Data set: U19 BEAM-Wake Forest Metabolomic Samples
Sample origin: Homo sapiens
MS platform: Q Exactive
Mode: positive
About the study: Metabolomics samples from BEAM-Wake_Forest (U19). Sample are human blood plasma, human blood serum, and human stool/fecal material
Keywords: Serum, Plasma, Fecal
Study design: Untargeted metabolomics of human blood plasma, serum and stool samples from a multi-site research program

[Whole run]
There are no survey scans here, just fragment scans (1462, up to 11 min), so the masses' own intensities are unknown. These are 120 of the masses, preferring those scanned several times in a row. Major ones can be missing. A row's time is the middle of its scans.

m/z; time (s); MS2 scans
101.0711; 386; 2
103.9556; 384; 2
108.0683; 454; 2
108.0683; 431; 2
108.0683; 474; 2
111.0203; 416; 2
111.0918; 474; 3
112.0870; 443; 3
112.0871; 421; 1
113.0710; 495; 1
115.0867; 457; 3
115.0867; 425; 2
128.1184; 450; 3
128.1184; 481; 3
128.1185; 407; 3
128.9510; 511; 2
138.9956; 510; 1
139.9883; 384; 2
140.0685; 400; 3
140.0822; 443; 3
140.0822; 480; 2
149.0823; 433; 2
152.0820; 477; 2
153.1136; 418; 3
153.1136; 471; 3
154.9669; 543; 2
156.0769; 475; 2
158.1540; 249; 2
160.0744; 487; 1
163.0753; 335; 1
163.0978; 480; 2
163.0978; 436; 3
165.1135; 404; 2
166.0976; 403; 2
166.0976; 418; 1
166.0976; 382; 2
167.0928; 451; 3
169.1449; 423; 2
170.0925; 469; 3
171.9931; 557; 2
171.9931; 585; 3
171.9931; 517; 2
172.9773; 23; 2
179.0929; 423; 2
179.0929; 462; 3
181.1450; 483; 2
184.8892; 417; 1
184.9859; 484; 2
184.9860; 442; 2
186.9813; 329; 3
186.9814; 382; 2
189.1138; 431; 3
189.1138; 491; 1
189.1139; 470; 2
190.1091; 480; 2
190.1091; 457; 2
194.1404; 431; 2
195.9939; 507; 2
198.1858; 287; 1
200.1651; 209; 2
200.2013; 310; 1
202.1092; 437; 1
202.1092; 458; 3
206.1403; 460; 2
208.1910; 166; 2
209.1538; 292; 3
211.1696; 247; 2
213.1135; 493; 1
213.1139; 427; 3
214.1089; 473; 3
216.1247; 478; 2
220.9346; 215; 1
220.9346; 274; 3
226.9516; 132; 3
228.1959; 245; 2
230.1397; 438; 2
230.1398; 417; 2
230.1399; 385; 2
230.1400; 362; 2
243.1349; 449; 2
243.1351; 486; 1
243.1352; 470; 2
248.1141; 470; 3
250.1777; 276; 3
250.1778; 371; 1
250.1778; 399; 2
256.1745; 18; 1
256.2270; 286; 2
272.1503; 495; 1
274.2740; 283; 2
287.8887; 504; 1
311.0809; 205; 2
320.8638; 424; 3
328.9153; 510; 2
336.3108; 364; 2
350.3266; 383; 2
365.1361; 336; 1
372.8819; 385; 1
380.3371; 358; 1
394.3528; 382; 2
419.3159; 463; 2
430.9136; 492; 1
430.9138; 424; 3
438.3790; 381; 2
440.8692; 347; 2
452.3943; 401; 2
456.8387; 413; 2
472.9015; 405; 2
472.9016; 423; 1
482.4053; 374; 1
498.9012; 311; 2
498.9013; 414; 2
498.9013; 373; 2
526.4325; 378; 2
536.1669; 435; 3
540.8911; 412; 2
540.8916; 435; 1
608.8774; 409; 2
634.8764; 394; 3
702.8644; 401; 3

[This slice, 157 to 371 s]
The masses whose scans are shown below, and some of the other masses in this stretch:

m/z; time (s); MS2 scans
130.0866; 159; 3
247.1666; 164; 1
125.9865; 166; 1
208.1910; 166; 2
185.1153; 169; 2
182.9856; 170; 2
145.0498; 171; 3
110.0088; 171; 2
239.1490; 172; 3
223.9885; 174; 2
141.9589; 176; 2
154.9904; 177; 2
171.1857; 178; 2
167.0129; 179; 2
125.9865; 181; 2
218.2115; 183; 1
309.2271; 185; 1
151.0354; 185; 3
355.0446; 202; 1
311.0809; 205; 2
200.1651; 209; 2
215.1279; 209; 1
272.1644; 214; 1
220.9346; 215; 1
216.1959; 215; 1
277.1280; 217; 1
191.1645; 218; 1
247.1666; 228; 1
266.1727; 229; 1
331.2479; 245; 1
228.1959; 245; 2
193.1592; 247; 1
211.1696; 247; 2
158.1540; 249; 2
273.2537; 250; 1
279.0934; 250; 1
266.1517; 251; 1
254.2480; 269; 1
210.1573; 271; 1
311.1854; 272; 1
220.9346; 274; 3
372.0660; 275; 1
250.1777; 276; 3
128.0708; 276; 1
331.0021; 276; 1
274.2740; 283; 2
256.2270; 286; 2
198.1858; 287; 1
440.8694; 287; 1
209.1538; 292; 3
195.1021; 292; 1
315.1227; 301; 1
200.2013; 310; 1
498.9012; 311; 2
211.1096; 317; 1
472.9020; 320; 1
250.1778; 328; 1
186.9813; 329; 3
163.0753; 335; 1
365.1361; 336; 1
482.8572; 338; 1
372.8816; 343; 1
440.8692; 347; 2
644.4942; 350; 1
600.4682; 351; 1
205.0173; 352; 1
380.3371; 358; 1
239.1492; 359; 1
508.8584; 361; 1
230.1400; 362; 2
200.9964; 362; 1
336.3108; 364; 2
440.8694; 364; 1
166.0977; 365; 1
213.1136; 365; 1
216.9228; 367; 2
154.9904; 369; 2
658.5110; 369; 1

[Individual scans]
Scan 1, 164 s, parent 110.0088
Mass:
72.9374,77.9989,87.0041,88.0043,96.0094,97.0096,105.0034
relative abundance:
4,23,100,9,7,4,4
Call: Likely magnesium adduct ion: MgC3H4NO2+. Confidence 0.94.

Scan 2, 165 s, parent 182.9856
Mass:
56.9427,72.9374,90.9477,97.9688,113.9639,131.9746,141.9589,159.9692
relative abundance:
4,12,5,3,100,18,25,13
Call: Likely inorganic or metal-containing ion. Confidence 0.80.

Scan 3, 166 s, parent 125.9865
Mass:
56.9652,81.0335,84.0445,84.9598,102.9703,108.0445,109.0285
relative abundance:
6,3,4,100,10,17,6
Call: Likely calcium adduct ion: CaC3H4NO2+. Confidence 0.65.

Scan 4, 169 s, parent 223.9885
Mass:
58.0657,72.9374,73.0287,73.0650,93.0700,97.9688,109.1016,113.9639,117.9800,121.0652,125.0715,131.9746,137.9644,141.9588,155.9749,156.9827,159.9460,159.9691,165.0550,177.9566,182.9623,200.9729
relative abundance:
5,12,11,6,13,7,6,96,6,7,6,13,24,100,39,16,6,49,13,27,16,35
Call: Likely inorganic or metal-containing ion. Confidence 0.80.

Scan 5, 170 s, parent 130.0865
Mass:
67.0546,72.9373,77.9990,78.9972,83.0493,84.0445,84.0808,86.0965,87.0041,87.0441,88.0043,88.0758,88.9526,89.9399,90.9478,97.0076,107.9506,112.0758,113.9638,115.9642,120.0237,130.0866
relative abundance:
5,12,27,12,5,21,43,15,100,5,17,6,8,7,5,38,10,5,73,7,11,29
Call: Ion C6H12NO2+, likely [M+H]+ of C6H11NO2; structure open. Much of the strong signal is not assigned to this ion.

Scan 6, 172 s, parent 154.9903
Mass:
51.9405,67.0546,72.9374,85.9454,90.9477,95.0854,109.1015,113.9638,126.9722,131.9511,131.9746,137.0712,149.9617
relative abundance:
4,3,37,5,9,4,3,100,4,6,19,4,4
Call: Likely inorganic or metal-containing ion. Confidence 0.80.

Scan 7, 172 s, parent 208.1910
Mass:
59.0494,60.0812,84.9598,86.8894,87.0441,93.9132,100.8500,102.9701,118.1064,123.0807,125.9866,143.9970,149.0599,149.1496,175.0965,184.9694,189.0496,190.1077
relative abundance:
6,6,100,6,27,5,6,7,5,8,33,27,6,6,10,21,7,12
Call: Likely inorganic or metal-containing ion. This scan alone may not settle the call. Confidence 0.78.

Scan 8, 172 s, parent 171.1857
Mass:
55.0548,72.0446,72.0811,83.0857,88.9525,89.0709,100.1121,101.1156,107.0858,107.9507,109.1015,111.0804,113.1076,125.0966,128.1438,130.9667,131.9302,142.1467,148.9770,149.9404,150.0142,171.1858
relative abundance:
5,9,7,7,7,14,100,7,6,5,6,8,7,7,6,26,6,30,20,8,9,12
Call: Ion C10H23N2+, likely [M+H]+ of C10H22N2; structure open. Confidence 0.86.
Assigned peaks: 55.0548 C4H7+ (loss of C6H16N2) | 72.0811 C4H10N+ (loss of C6H13N) | 83.0857 C6H11+ (loss of C4H12N2) | 100.1121 C6H14N+ (loss of C4H9N) | 113.1076 C6H13N2+ (loss of C4H10) | 128.1438 C8H18N+ (loss of C2H5N) | 171.1858 C10H23N2+ precursor
Chance of each structure for C10H22N2 [M+H]+: N,N,N',N'-tetraethylethene-1,2-diamine, CCN(C=CN(CC)CC)CC (0.17) | something else (0.83)

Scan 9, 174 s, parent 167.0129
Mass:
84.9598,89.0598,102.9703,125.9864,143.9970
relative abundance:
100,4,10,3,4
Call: Likely inorganic or metal-containing ion. Confidence 0.80.

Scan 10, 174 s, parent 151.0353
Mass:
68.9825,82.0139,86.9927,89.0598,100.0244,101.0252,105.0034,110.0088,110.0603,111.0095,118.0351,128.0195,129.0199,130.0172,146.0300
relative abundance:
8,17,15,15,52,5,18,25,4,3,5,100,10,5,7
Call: Likely magnesium adduct ion: MgC5H7N2O2+. Confidence 0.79.

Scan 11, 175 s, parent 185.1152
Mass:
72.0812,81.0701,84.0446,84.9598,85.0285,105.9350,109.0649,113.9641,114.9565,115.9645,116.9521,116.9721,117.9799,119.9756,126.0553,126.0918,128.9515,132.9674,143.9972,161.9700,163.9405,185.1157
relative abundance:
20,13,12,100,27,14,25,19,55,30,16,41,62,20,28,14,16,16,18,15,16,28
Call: Likely inorganic or metal-containing ion. This scan alone may not settle the call. Confidence 0.78.

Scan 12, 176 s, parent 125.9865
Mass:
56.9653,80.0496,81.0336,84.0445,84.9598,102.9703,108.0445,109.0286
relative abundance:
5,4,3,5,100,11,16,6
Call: Likely calcium adduct ion: CaC3H4NO2+. Confidence 0.65.

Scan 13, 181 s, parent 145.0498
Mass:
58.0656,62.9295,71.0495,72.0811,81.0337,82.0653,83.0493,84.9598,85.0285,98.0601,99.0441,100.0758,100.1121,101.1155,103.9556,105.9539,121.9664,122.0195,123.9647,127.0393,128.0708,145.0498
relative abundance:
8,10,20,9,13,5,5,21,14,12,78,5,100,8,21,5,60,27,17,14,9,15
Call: Composition C6H9O4+; not identified further. Much of the strong signal is not assigned to this ion.

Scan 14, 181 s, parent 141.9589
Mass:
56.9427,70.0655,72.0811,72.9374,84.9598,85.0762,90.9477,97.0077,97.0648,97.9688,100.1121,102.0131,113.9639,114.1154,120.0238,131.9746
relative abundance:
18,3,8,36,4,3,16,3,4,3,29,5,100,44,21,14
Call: Likely inorganic or metal-containing ion. Confidence 0.80.

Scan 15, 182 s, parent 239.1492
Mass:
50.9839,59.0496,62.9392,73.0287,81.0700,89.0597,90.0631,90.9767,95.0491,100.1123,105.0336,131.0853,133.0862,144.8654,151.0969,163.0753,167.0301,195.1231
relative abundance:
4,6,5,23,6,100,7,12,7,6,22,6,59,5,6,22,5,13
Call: [M+H]+ of C10H22O6; best candidate, uncertain: pentaethylene glycol, OCCOCCOCCOCCOCCO. Confidence 0.54. Class: Organooxygen compounds.
Assigned peaks: 59.0496 C3H7O+ (loss of C7H16O5) | 73.0287 C3H5O2+ | 81.0700 C6H9+ | 89.0597 C4H9O2+ (loss of C6H14O4) | 95.0491 C6H7O+ | 105.0336 C7H5O+ | 131.0853 C10H11+ | 133.0862 C6H13O3+ (loss of C4H10O3) | 151.0969 C6H15O4+ (loss of C4H8O2) | 195.1231 C8H19O5+ (loss of C2H4O)
Chance of each structure for C10H22O6 [M+H]+: pentaethylene glycol, OCCOCCOCCOCCOCCO (0.54) | something else (0.46)

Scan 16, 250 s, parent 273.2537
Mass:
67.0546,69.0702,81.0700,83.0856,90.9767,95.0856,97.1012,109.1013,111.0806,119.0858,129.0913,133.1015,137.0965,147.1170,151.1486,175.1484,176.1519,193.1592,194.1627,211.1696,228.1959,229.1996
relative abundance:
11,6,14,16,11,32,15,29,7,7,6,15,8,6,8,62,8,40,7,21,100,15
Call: Mass differences fit C2H7N to 228.1959. Small ions: 151.1486 C11H19+, 129.0913 C7H13O2+, 109.1013 C8H13+, 97.1012 C7H13+, 95.0856 C7H11+, 83.0856 C6H11+, 81.0700 C6H9+, 69.0702 C5H9+, 67.0546 C5H7+. Candidate ion formulas, none certain: C15H33N2O2+, score 0.13. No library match.

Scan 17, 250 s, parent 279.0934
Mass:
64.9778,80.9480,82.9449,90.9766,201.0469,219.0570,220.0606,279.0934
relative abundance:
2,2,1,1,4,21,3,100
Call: Best ion formula, uncertain: C18H16OP+.

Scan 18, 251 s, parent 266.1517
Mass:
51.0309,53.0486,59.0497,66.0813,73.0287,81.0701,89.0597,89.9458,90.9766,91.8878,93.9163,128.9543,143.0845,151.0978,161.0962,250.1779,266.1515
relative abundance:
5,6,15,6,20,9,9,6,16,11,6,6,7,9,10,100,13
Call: Composition C13H25KNO2+; not identified further. Another ion of the same compound would help confirm this. Much of the strong signal is not assigned to this ion.

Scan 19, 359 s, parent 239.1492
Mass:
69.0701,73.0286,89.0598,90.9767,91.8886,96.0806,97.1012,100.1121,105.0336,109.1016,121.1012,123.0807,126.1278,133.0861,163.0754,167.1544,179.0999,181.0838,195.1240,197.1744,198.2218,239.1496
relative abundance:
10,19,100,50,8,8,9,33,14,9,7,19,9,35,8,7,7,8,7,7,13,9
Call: Composition C10H23O6+; not identified further. Possibly formed in the source. Confidence 0.99.
Assigned peaks: 69.0701 C5H9+ | 73.0286 C3H5O2+ | 89.0598 C4H9O2+ (loss of C6H14O4) | 97.1012 C7H13+ | 105.0336 C7H5O+ | 109.1016 C8H13+ | 121.1012 C9H13+ | 123.0807 C8H11O+ | 133.0861 C6H13O3+ (loss of C4H10O3) | 239.1496 C10H23O6+ precursor

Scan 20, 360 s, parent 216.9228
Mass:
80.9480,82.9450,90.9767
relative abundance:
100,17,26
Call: Likely salt cluster ion: C2O2ClF3Na3+. Confidence 0.97.

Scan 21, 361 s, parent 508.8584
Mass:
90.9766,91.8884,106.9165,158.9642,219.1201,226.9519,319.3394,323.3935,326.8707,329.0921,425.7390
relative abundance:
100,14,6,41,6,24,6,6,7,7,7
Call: Likely inorganic or metal-containing ion. Confidence 0.80.

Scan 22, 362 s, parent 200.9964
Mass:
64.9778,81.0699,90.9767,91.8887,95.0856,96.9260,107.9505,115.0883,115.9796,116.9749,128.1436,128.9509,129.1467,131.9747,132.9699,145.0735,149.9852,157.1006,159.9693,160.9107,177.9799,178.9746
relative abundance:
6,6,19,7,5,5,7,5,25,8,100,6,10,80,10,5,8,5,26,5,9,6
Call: Likely inorganic or metal-containing ion. Confidence 0.80.

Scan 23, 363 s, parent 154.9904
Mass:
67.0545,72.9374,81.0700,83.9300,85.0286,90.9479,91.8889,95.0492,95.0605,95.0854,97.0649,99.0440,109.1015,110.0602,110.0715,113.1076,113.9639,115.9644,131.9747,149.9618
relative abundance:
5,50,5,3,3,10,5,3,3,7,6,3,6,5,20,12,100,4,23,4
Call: Likely inorganic or metal-containing ion. Confidence 0.80.

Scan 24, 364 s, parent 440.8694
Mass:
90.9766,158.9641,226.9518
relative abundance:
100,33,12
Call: Likely inorganic or metal-containing ion. Confidence 0.80.

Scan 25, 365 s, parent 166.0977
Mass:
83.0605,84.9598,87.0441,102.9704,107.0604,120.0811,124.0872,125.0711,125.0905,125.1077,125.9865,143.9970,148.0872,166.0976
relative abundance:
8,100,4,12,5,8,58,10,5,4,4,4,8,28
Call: Ion C8H12N3O+, likely [M+H]+ of C8H11N3O; structure open. Much of the strong signal is not assigned to this ion.

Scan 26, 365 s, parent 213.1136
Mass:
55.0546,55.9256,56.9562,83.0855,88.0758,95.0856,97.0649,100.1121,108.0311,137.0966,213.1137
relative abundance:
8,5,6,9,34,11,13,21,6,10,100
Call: Best ion formula, uncertain: C12H13N4+. Another ion of the same compound would help confirm this.

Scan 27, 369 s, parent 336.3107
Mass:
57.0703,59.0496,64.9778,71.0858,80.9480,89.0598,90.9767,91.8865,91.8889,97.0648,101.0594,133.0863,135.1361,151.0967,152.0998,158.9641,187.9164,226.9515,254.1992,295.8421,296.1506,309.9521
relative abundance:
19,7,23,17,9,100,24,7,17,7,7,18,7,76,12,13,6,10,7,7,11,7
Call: Tentatively Triethylene Glycol Monododecyl Ether, CCCCCCCCCCCCOCCOCCOCCO or a related isomer (C18H38O4, [M+NH4]+). Confidence 0.67. Class: Organooxygen compounds. This scan alone may not settle the call.
Assigned peaks: 57.0703 C4H9+ | 59.0496 C3H7O+ | 71.0858 C5H11+ | 97.0648 C6H9O+ | 101.0594 C5H9O2+ | 151.0967 C6H15O4+ (loss of C12H27N)

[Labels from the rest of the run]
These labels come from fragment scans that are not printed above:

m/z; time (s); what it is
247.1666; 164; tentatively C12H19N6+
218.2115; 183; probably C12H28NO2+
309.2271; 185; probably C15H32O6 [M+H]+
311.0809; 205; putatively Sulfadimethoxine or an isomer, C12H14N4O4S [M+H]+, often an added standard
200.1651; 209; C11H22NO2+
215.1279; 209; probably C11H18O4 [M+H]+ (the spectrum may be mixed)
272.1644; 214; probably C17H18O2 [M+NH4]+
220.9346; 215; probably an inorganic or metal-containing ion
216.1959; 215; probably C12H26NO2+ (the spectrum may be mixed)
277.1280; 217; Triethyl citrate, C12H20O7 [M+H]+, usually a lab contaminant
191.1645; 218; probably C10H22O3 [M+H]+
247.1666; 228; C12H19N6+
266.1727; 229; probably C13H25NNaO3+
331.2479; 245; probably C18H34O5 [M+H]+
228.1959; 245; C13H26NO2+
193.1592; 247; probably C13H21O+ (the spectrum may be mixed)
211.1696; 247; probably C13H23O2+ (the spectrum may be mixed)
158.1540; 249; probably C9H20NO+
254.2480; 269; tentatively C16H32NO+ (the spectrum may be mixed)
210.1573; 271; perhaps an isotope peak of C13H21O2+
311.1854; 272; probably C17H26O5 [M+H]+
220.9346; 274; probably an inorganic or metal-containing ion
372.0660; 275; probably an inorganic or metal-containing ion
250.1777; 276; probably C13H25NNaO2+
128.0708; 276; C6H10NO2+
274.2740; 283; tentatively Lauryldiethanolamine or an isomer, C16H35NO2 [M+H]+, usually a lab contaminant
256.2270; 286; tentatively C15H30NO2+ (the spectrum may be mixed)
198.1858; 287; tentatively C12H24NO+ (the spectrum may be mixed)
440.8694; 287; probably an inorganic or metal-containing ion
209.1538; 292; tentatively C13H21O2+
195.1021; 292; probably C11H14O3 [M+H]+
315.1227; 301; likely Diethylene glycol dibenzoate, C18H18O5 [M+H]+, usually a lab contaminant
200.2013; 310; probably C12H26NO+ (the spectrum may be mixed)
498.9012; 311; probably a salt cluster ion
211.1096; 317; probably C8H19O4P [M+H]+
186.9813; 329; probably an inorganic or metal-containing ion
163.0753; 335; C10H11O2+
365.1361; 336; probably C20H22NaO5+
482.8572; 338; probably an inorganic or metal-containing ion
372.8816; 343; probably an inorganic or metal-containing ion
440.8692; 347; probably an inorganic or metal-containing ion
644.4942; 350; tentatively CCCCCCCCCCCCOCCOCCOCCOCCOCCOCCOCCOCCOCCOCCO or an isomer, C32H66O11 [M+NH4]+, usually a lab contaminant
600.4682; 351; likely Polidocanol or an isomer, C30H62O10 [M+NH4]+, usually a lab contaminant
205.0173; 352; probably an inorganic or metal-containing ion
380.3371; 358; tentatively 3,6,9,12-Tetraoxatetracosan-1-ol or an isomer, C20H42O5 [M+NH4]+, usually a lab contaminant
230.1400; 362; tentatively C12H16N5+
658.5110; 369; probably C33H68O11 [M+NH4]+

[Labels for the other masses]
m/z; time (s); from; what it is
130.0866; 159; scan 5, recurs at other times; probably C6H11NO2 [M+H]+ (the spectrum may be mixed) (perhaps background, or a peak's tail)
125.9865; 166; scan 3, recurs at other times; probably a calcium adduct ion (perhaps background, or a peak's tail)
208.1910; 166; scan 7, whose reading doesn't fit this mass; unlabelled
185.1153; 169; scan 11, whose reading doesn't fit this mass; unlabelled
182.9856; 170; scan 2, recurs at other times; probably an inorganic or metal-containing ion (perhaps background, or a peak's tail)
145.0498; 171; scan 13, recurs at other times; probably C6H9O4+ (the spectrum may be mixed) (perhaps background, or a peak's tail)
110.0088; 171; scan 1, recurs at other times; probably a magnesium adduct ion (perhaps background, or a peak's tail)
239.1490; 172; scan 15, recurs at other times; tentatively pentaethylene glycol, C10H22O6 [M+H]+, usually a lab contaminant (perhaps background, or a peak's tail)
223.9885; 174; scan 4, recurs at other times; probably an inorganic or metal-containing ion (perhaps background, or a peak's tail)
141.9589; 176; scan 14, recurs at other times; probably an inorganic or metal-containing ion (perhaps background, or a peak's tail)
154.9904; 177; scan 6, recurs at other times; probably an inorganic or metal-containing ion (perhaps background, or a peak's tail)
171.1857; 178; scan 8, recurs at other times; probably C10H22N2 [M+H]+ (perhaps background, or a peak's tail)
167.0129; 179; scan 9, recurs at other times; probably an inorganic or metal-containing ion (perhaps background, or a peak's tail)
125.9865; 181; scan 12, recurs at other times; probably a calcium adduct ion (perhaps background, or a peak's tail)
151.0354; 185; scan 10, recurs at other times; probably a magnesium adduct ion (perhaps background, or a peak's tail)
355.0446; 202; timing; probably [M+2Na-H]+ of the molecule that gives 311.0809 (putatively Sulfadimethoxine or an isomer), often an added standard
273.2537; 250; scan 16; unlabelled
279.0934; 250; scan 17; tentatively C18H16OP+
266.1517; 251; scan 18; probably C13H25KNO2+ (the spectrum may be mixed)
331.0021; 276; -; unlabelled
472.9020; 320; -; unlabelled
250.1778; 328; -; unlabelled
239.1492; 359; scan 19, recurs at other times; C10H23O6+ (perhaps background, or a peak's tail)
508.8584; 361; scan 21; probably an inorganic or metal-containing ion
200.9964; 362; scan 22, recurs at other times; probably an inorganic or metal-containing ion (perhaps background, or a peak's tail)
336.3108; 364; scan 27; tentatively Triethylene Glycol Monododecyl Ether or an isomer, C18H38O4 [M+NH4]+, usually a lab contaminant
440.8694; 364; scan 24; probably an inorganic or metal-containing ion
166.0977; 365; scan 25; probably C8H11N3O [M+H]+ (the spectrum may be mixed)
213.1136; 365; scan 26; tentatively C12H13N4+
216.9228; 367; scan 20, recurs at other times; probably a salt cluster ion (perhaps background, or a peak's tail)
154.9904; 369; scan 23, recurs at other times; probably an inorganic or metal-containing ion (perhaps background, or a peak's tail)

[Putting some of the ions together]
- At 205 s, 2 masses probably come from one molecule, putatively Sulfadimethoxine or an isomer (C12H14N4O4S), often an added standard: 311.0809 [M+H]+ and 355.0446 [M+2Na-H]+.